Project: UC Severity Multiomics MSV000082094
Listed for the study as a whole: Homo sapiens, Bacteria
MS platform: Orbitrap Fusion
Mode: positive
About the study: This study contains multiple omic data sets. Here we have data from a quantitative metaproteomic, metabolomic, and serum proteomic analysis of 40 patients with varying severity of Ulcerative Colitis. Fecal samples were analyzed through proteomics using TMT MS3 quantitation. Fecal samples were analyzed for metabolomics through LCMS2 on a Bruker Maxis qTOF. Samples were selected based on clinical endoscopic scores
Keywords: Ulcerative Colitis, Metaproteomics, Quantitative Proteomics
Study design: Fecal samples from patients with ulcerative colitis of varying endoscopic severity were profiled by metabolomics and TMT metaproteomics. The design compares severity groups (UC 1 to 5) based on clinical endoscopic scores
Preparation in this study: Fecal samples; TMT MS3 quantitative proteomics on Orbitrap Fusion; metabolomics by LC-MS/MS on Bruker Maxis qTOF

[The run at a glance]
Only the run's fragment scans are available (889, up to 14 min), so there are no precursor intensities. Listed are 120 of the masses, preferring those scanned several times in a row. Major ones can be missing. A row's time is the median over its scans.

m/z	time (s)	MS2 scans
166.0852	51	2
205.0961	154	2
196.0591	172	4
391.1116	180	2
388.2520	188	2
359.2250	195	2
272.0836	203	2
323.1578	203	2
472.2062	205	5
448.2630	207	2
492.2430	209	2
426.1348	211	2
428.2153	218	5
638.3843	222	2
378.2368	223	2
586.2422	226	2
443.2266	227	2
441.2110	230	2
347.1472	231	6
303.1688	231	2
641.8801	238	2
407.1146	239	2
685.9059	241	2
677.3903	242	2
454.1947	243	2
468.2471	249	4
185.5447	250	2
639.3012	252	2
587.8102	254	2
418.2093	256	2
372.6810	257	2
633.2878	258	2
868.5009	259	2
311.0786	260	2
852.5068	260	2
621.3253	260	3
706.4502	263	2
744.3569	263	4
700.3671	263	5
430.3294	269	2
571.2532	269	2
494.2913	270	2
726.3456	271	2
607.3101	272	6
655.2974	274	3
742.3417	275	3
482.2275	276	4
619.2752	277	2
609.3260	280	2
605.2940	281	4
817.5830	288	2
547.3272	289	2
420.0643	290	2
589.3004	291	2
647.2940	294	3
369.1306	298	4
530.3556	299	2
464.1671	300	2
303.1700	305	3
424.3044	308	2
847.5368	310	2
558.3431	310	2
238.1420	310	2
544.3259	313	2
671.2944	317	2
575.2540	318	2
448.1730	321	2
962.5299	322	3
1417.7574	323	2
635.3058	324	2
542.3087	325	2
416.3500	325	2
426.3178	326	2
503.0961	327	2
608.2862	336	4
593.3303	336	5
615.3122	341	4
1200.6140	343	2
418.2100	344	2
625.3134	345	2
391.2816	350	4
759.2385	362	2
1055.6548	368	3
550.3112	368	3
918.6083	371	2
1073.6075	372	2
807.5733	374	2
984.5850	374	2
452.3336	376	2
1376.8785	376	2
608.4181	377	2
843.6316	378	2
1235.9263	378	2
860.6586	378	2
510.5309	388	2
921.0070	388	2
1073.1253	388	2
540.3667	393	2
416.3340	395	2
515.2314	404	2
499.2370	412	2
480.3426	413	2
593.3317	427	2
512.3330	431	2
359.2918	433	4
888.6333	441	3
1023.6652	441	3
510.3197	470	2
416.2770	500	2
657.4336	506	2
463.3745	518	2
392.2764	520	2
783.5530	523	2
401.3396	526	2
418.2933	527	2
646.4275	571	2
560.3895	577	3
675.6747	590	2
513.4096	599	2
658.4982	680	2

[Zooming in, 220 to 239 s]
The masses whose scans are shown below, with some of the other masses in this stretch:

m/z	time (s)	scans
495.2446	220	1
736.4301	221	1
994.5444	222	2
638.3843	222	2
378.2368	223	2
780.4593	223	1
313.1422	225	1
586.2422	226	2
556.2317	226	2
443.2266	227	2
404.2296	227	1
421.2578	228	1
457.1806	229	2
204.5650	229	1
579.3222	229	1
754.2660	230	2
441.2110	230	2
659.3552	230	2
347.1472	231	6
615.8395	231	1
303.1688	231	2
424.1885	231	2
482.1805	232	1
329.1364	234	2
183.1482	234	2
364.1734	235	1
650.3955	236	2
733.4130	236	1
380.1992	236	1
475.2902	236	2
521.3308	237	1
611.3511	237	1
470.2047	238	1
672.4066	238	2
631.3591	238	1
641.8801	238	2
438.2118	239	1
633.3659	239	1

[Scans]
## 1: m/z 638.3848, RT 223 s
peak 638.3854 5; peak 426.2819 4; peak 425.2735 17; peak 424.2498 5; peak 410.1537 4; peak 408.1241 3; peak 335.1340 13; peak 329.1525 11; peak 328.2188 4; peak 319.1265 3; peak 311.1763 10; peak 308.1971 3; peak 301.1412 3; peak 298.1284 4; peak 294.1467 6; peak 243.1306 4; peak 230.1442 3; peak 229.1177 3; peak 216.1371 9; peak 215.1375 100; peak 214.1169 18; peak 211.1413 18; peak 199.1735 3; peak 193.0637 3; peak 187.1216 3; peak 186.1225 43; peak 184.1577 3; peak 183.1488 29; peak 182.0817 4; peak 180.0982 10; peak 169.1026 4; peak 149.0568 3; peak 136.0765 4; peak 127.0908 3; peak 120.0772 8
Likely formula C30H51N7O8 ([M+H]+, ion C30H52N7O8+). Likely class: Polypeptides.
Peak formulas, by exact mass: 120.0772: C3H10N3O2+; 136.0765: C8H10NO+; 182.0817: C9H12NO3+; 183.1488: C10H19N2O+; 186.1225: C8H16N3O2+; 211.1413: C6H19N4O4+; 214.1169: C9H16N3O3+; 215.1375: C10H19N2O3+; 216.1371: C14H18NO+; 243.1306: C6H19N4O6+; 328.2188: C11H30N5O6+; 335.1340: C15H19N4O5+; 410.1537: C18H24N3O8+; 424.2498: C15H34N7O7+; 638.3854: C30H52N7O8+ precursor

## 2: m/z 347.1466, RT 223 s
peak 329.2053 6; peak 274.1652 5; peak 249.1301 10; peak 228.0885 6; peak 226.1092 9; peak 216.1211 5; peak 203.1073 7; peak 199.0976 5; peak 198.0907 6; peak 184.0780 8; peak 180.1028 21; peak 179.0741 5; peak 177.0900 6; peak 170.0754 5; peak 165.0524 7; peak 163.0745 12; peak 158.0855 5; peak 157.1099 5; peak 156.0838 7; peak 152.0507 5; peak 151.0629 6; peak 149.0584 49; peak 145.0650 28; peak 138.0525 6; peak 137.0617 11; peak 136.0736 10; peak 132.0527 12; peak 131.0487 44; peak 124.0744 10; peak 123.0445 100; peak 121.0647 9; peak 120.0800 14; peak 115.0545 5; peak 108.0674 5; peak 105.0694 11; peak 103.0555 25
No confident formula. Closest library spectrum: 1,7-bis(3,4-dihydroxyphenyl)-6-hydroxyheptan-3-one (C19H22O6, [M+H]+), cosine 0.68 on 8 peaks; too weak to name it.

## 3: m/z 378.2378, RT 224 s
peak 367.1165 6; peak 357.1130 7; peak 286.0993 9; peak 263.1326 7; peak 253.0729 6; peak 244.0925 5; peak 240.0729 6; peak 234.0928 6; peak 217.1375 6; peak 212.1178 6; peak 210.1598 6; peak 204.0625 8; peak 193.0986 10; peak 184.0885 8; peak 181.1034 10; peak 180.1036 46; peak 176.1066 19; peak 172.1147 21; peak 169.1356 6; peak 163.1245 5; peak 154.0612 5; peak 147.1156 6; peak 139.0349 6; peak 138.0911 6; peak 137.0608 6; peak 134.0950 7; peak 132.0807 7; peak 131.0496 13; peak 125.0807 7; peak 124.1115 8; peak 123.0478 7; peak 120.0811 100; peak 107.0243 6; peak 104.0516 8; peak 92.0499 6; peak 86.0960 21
Likely formula C20H31N3O4 ([M+H]+, ion C20H32N3O4+). This scan alone may not settle the call.
Candidates for C20H31N3O4 [M+H]+, with the chance of each: Leu-Val-Phe, CC(C)CC(N)C(=O)NC(C(=O)NC(Cc1ccccc1)C(=O)O)C(C)C (0.12); Phe-Val-Ile, CCC(C)C(NC(=O)C(NC(=O)C(N)Cc1ccccc1)C(C)C)C(=O)O (0.03); Phe-Leu-Val, CC(C)CC(NC(=O)C(N)Cc1ccccc1)C(=O)NC(C(=O)O)C(C)C (0.03); Phe-Ile-Val, CCC(C)C(NC(=O)C(N)Cc1ccccc1)C(=O)NC(C(=O)O)C(C)C (0.03); other (0.79)
Peak formulas, by exact mass: 86.0960: C5H12N+; 92.0499: C6H6N+; 107.0243: C5H3N2O+; 120.0811: C8H10N+; 124.1115: C8H14N+; 131.0496: C9H7O+; 132.0807: C9H10N+; 134.0950: C9H12N+; 137.0608: C8H9O2+; 138.0911: C8H12NO+; 147.1156: C11H15+; 154.0612: C6H8N3O2+; 176.1066: C11H14NO+; 210.1598: C11H20N3O+

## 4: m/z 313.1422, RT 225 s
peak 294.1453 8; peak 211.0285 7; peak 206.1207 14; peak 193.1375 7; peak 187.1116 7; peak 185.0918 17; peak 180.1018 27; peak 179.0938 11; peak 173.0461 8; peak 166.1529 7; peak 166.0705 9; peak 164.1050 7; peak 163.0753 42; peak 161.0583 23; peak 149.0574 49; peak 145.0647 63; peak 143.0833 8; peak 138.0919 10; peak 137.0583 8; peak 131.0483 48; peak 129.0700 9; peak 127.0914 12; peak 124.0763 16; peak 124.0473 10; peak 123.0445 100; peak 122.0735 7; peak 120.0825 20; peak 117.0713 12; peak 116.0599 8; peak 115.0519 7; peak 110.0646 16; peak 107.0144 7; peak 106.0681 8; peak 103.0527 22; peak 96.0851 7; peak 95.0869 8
Neutral losses: C8H13NO5 to 110.0646. By mass alone: 129.0700 C10H9+. No confident formula. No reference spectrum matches.

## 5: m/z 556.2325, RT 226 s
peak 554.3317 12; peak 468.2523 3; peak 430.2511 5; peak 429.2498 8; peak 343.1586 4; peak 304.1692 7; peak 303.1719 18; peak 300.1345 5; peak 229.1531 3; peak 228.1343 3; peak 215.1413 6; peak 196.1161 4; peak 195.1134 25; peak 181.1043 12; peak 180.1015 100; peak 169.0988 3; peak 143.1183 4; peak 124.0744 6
Formula candidates: C21H38N3O14+ 0.08. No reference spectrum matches.

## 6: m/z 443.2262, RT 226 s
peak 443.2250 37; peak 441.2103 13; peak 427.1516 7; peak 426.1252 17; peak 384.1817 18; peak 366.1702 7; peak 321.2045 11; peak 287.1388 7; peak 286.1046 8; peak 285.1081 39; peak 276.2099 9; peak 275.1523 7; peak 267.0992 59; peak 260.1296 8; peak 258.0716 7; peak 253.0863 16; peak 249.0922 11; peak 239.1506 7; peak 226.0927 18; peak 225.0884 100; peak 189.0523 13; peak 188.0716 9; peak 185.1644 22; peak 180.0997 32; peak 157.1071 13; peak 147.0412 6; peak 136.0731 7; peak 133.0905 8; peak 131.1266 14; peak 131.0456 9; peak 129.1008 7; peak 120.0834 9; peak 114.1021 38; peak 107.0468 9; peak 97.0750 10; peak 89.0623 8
Likely formula C23H30N4O5 ([M+H]+, ion C23H31N4O5+). This scan alone may not settle the call.
Peak formulas, by exact mass: 97.0750: C5H9N2+; 114.1021: C5H12N3+; 129.1008: C6H13N2O+; 131.0456: C4H7N2O3+; 147.0412: C4H7N2O4+; 157.1071: C6H13N4O+; 185.1644: C10H21N2O+; 188.0716: C11H10NO2+; 239.1506: C11H19N4O2+; 249.0922: C17H13O2+; 253.0863: C16H13O3+; 275.1523: C19H19N2+; 286.1046: C16H16NO4+; 287.1388: C16H19N2O3+; 366.1702: C22H24NO4+ (loss of CH7N3O); 384.1817: C22H26NO5+ (loss of CH5N3); 443.2250: C23H31N4O5+ precursor

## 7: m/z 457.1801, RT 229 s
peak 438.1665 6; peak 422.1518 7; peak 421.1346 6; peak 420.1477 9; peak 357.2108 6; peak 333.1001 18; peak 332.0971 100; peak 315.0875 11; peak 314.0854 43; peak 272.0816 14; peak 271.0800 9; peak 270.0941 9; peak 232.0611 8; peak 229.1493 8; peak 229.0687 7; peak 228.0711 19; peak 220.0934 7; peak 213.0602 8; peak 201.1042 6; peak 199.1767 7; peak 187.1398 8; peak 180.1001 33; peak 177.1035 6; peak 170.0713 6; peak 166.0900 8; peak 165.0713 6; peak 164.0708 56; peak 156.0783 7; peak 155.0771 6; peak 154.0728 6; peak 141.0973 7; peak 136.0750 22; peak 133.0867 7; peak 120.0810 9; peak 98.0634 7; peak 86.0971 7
By mass alone: 120.0810 C8H10N+, 86.0971 C5H12N+. Formula candidates: C21H33N2O5S2+ 0.08. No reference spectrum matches.

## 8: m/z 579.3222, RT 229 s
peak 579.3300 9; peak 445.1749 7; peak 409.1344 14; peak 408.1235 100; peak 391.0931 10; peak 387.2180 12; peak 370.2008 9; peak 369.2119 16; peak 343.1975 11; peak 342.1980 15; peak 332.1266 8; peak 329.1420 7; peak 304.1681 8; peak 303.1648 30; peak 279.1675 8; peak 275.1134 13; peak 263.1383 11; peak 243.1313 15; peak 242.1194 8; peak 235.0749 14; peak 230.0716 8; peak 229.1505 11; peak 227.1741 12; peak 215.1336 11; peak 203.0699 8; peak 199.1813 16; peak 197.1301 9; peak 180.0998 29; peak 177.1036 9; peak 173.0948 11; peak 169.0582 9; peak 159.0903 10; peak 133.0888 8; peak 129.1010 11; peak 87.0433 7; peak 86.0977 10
By mass alone: 87.0433 C4H7O2+, 86.0977 C5H12N+. No confident formula. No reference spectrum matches.

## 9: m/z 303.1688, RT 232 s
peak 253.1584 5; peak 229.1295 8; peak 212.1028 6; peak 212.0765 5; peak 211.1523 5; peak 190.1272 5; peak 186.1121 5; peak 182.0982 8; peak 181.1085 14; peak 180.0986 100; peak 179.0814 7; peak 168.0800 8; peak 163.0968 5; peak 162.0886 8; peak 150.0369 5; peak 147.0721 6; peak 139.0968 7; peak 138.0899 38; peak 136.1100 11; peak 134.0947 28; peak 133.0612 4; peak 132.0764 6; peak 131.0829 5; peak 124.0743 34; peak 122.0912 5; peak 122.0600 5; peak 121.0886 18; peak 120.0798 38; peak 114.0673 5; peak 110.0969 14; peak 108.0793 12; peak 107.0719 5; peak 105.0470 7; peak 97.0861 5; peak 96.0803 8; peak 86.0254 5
Likely formula C17H22N2O3 ([M+H]+, ion C17H23N2O3+). This scan alone may not settle the call.
Peak formulas, by exact mass: 96.0803: C6H10N+; 108.0793: C7H10N+; 110.0969: C7H12N+; 120.0798: C8H10N+; 122.0600: C7H8NO+; 124.0743: C7H10NO+; 133.0612: C4H9N2O3+; 134.0947: C9H12N+; 138.0899: C8H12NO+; 168.0800: C12H10N+; 179.0814: C9H11N2O2+; 186.1121: C9H16NO3+

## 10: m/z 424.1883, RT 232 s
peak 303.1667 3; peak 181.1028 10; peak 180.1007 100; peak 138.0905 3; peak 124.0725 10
Formula candidates: C20H30N3O5S+ 0.10. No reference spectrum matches.

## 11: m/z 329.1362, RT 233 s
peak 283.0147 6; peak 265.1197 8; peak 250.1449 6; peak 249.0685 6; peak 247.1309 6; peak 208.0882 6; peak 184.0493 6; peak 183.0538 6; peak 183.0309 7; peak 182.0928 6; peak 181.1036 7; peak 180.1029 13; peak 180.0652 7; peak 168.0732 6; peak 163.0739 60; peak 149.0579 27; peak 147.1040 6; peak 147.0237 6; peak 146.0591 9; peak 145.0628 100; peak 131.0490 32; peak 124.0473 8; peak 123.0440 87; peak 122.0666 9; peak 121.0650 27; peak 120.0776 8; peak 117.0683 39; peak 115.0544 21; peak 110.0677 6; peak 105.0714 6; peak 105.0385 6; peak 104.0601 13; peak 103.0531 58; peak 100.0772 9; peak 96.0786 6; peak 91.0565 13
Composition C19H21O5+; not identified further.
Peak formulas, by exact mass: 103.0531: C8H7+; 115.0544: C9H7+; 117.0683: C9H9+; 121.0650: C8H9O+; 123.0440: C7H7O2+; 131.0490: C9H7O+; 149.0579: C9H9O2+; 163.0739: C10H11O2+; 247.1309: C15H19O3+ (loss of C4H2O2); 265.1197: C18H17O2+ (loss of CH2O2 + H2O)

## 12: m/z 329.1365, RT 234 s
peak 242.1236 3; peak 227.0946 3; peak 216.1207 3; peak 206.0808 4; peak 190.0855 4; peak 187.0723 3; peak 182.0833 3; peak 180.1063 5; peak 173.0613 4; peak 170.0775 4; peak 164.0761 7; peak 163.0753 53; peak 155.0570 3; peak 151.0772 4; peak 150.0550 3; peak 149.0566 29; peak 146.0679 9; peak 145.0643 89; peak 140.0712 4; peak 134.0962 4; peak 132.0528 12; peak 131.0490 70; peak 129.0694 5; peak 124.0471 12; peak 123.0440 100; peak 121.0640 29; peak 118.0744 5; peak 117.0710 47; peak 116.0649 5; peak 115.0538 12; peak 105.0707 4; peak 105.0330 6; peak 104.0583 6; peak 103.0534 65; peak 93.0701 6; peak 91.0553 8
Composition C19H21O5+; not identified further.
Peak formulas, by exact mass: 91.0553: C7H7+; 93.0701: C7H9+; 103.0534: C8H7+; 105.0330: C7H5O+; 115.0538: C9H7+; 117.0710: C9H9+; 121.0640: C8H9O+; 123.0440: C7H7O2+; 129.0694: C10H9+; 131.0490: C9H7O+; 145.0643: C10H9O+; 163.0753: C10H11O2+

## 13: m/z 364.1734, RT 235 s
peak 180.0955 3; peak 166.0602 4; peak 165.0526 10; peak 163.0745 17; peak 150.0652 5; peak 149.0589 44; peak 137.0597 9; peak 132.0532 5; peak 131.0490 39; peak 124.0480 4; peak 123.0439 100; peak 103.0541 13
Likely formula C19H22O6 ([M+NH4]+, ion C19H26NO6+).
Candidates for C19H22O6 [M+NH4]+, with the chance of each: Hirsutanonol, O=C(CCc1ccc(O)c(O)c1)CC(O)CCc1ccc(O)c(O)c1 (0.42); 1,7-bis(3,4-dihydroxyphenyl)-6-hydroxyheptan-3-one, O=C(CCc1ccc(O)c(O)c1)CCC(O)Cc1ccc(O)c(O)c1 (0.28); other (0.30)
Peak formulas, by exact mass: 103.0541: C8H7+; 123.0439: C7H7O2+; 131.0490: C9H7O+; 137.0597: C8H9O2+; 149.0589: C9H9O2+; 163.0745: C10H11O2+; 165.0526: C9H9O3+

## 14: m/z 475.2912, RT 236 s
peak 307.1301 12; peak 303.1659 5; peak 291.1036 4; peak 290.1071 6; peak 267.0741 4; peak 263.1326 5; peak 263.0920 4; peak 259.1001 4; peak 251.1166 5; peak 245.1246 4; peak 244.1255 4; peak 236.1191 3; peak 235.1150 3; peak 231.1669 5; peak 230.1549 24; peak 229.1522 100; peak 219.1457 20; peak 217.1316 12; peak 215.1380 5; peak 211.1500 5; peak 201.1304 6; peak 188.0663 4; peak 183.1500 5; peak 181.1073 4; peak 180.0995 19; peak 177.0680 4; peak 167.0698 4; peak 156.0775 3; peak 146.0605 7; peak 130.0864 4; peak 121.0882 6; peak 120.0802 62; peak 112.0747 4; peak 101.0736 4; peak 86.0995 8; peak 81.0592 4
Likely formula C25H38N4O5 ([M+H]+, ion C25H39N4O5+). This scan alone may not settle the call.
Candidates for C25H38N4O5 [M+H]+, with the chance of each: CCC(C)C(NC(=O)C1CCCN1C(=O)C(Cc1ccccc1)NC(=O)C(N)C(C)C)C(=O)O (in silico) (0.11); CC(C)CC(NC(=O)C1CCCN1C(=O)C(Cc1ccccc1)NC(=O)C(N)C(C)C)C(=O)O (in silico) (0.04); other (0.85)
Peak formulas, by exact mass: 120.0802: C8H10N+; 130.0864: C6H12NO2+; 146.0605: C9H8NO+; 167.0698: C9H11O3+; 183.1500: C10H19N2O+; 215.1380: C10H19N2O3+; 217.1316: C13H17N2O+; 219.1457: C8H19N4O3+; 229.1522: C11H21N2O3+; 245.1246: C9H17N4O4+; 251.1166: C16H15N2O+; 263.1326: C9H19N4O5+; 303.1659: C12H23N4O5+; 307.1301: C15H19N2O5+

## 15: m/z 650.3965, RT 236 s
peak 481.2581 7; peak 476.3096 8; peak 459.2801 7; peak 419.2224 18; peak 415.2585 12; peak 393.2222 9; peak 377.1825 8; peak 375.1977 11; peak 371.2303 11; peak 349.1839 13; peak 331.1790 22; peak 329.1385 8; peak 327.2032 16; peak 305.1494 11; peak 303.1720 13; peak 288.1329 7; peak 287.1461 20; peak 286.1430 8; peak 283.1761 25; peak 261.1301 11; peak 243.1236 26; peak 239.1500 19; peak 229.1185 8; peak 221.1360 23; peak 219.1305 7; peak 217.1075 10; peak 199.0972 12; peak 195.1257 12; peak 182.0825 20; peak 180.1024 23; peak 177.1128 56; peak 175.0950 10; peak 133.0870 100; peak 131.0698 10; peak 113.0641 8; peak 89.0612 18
Ion formula probably C28H60NO15+. This scan alone may not settle the call.
Peak formulas, by exact mass: 131.0698: C6H11O3+; 133.0870: C6H13O3+; 175.0950: C8H15O4+; 177.1128: C8H17O4+; 180.1024: C10H14NO2+; 199.0972: C10H15O4+; 217.1075: C10H17O5+; 221.1360: C10H21O5+; 239.1500: C10H23O6+; 243.1236: C12H19O5+; 261.1301: C12H21O6+; 283.1761: C12H27O7+; 286.1430: C17H20NO3+; 287.1461: C14H23O6+; 303.1720: C22H23O+; 329.1385: C19H21O5+; 349.1839: C16H29O8+; 459.2801: C20H43O11+

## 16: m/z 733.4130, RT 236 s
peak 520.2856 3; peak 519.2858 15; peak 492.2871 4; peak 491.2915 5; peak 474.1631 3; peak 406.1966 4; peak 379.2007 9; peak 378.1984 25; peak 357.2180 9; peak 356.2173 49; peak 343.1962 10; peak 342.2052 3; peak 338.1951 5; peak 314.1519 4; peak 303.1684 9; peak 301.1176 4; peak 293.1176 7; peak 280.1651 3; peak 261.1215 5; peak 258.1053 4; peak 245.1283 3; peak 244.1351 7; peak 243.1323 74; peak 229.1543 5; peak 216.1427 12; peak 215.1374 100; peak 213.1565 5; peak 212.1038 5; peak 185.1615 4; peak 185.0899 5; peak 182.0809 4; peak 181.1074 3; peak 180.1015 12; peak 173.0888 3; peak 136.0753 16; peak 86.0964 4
Likely formula C36H56N6O10 ([M+H]+, ion C36H57N6O10+).
Peak formulas, by exact mass: 86.0964: C5H12N+; 136.0753: C8H10NO+; 180.1015: C10H14NO2+; 215.1374: C10H19N2O3+; 229.1543: C11H21N2O3+; 261.1215: C14H17N2O3+; 356.2173: C17H30N3O5+; 519.2858: C24H43N2O10+

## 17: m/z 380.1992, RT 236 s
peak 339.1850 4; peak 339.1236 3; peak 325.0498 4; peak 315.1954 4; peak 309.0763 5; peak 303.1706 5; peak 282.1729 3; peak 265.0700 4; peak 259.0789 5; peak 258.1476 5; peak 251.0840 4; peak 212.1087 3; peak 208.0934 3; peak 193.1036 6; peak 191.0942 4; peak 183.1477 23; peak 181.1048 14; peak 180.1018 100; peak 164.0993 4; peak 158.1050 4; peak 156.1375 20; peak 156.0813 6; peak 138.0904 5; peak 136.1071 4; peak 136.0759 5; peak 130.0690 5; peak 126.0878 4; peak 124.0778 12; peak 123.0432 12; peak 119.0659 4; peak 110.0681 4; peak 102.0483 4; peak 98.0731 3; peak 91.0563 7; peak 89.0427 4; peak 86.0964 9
By mass alone: 156.0813 C11H10N+, 86.0964 C5H12N+. No confident formula. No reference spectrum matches.

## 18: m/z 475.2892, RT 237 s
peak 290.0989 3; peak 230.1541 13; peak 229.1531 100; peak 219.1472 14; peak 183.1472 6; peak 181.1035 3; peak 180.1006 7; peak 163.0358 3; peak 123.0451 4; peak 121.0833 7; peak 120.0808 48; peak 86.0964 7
Likely formula C25H38N4O5 ([M+H]+, ion C25H39N4O5+).
Candidates for C25H38N4O5 [M+H]+, with the chance of each: CCC(C)C(NC(=O)C1CCCN1C(=O)C(Cc1ccccc1)NC(=O)C(N)C(C)C)C(=O)O (in silico) (0.12); CC(C)CC(NC(=O)C1CCCN1C(=O)C(Cc1ccccc1)NC(=O)C(N)C(C)C)C(=O)O (in silico) (0.05); other (0.83)
Peak formulas, by exact mass: 86.0964: C5H12N+; 120.0808: C8H10N+; 180.1006: C10H14NO2+; 183.1472: C10H19N2O+; 219.1472: C13H19N2O+; 229.1531: C11H21N2O3+

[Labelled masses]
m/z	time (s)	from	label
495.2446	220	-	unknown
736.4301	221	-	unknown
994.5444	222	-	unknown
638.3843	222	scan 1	probably C30H51N7O8 [M+H]+
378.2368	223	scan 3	probably C20H31N3O4 [M+H]+
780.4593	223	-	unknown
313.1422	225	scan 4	unknown
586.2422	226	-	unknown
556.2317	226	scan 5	unknown
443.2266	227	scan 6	probably C23H30N4O5 [M+H]+
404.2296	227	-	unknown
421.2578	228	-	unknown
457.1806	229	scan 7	unknown
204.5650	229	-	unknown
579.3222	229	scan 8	unknown
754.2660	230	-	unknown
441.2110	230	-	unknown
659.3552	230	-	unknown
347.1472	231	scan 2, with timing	probably [M+H]+ of the molecule that gives 364.1734 (C19H22O6)
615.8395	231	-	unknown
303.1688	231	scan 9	probably C17H22N2O3 [M+H]+
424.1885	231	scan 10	unknown
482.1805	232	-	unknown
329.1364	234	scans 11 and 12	C19H21O5+
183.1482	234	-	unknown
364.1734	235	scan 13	probably C19H22O6 [M+NH4]+
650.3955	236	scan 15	tentatively C28H60NO15+, in a PEG-type series, so probably a contaminant
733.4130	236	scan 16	probably C36H56N6O10 [M+H]+
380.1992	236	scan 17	unknown
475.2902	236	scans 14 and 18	probably C25H38N4O5 [M+H]+
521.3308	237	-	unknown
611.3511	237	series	likely an ethoxylated polymer, one of a series with steps of C2H4O
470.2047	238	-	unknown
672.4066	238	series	likely an ethoxylated polymer, one of a series with steps of C2H4O
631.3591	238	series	likely an ethoxylated polymer, one of a series with steps of C2H4O
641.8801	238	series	likely an ethoxylated polymer, one of a series with steps of C2H4O
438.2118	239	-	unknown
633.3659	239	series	likely an ethoxylated polymer, one of a series with steps of C2H4O

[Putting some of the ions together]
- At 235 s, 2 masses probably come from one molecule, C19H22O6: 364.1734 [M+NH4]+ and 347.1472 [M+H]+.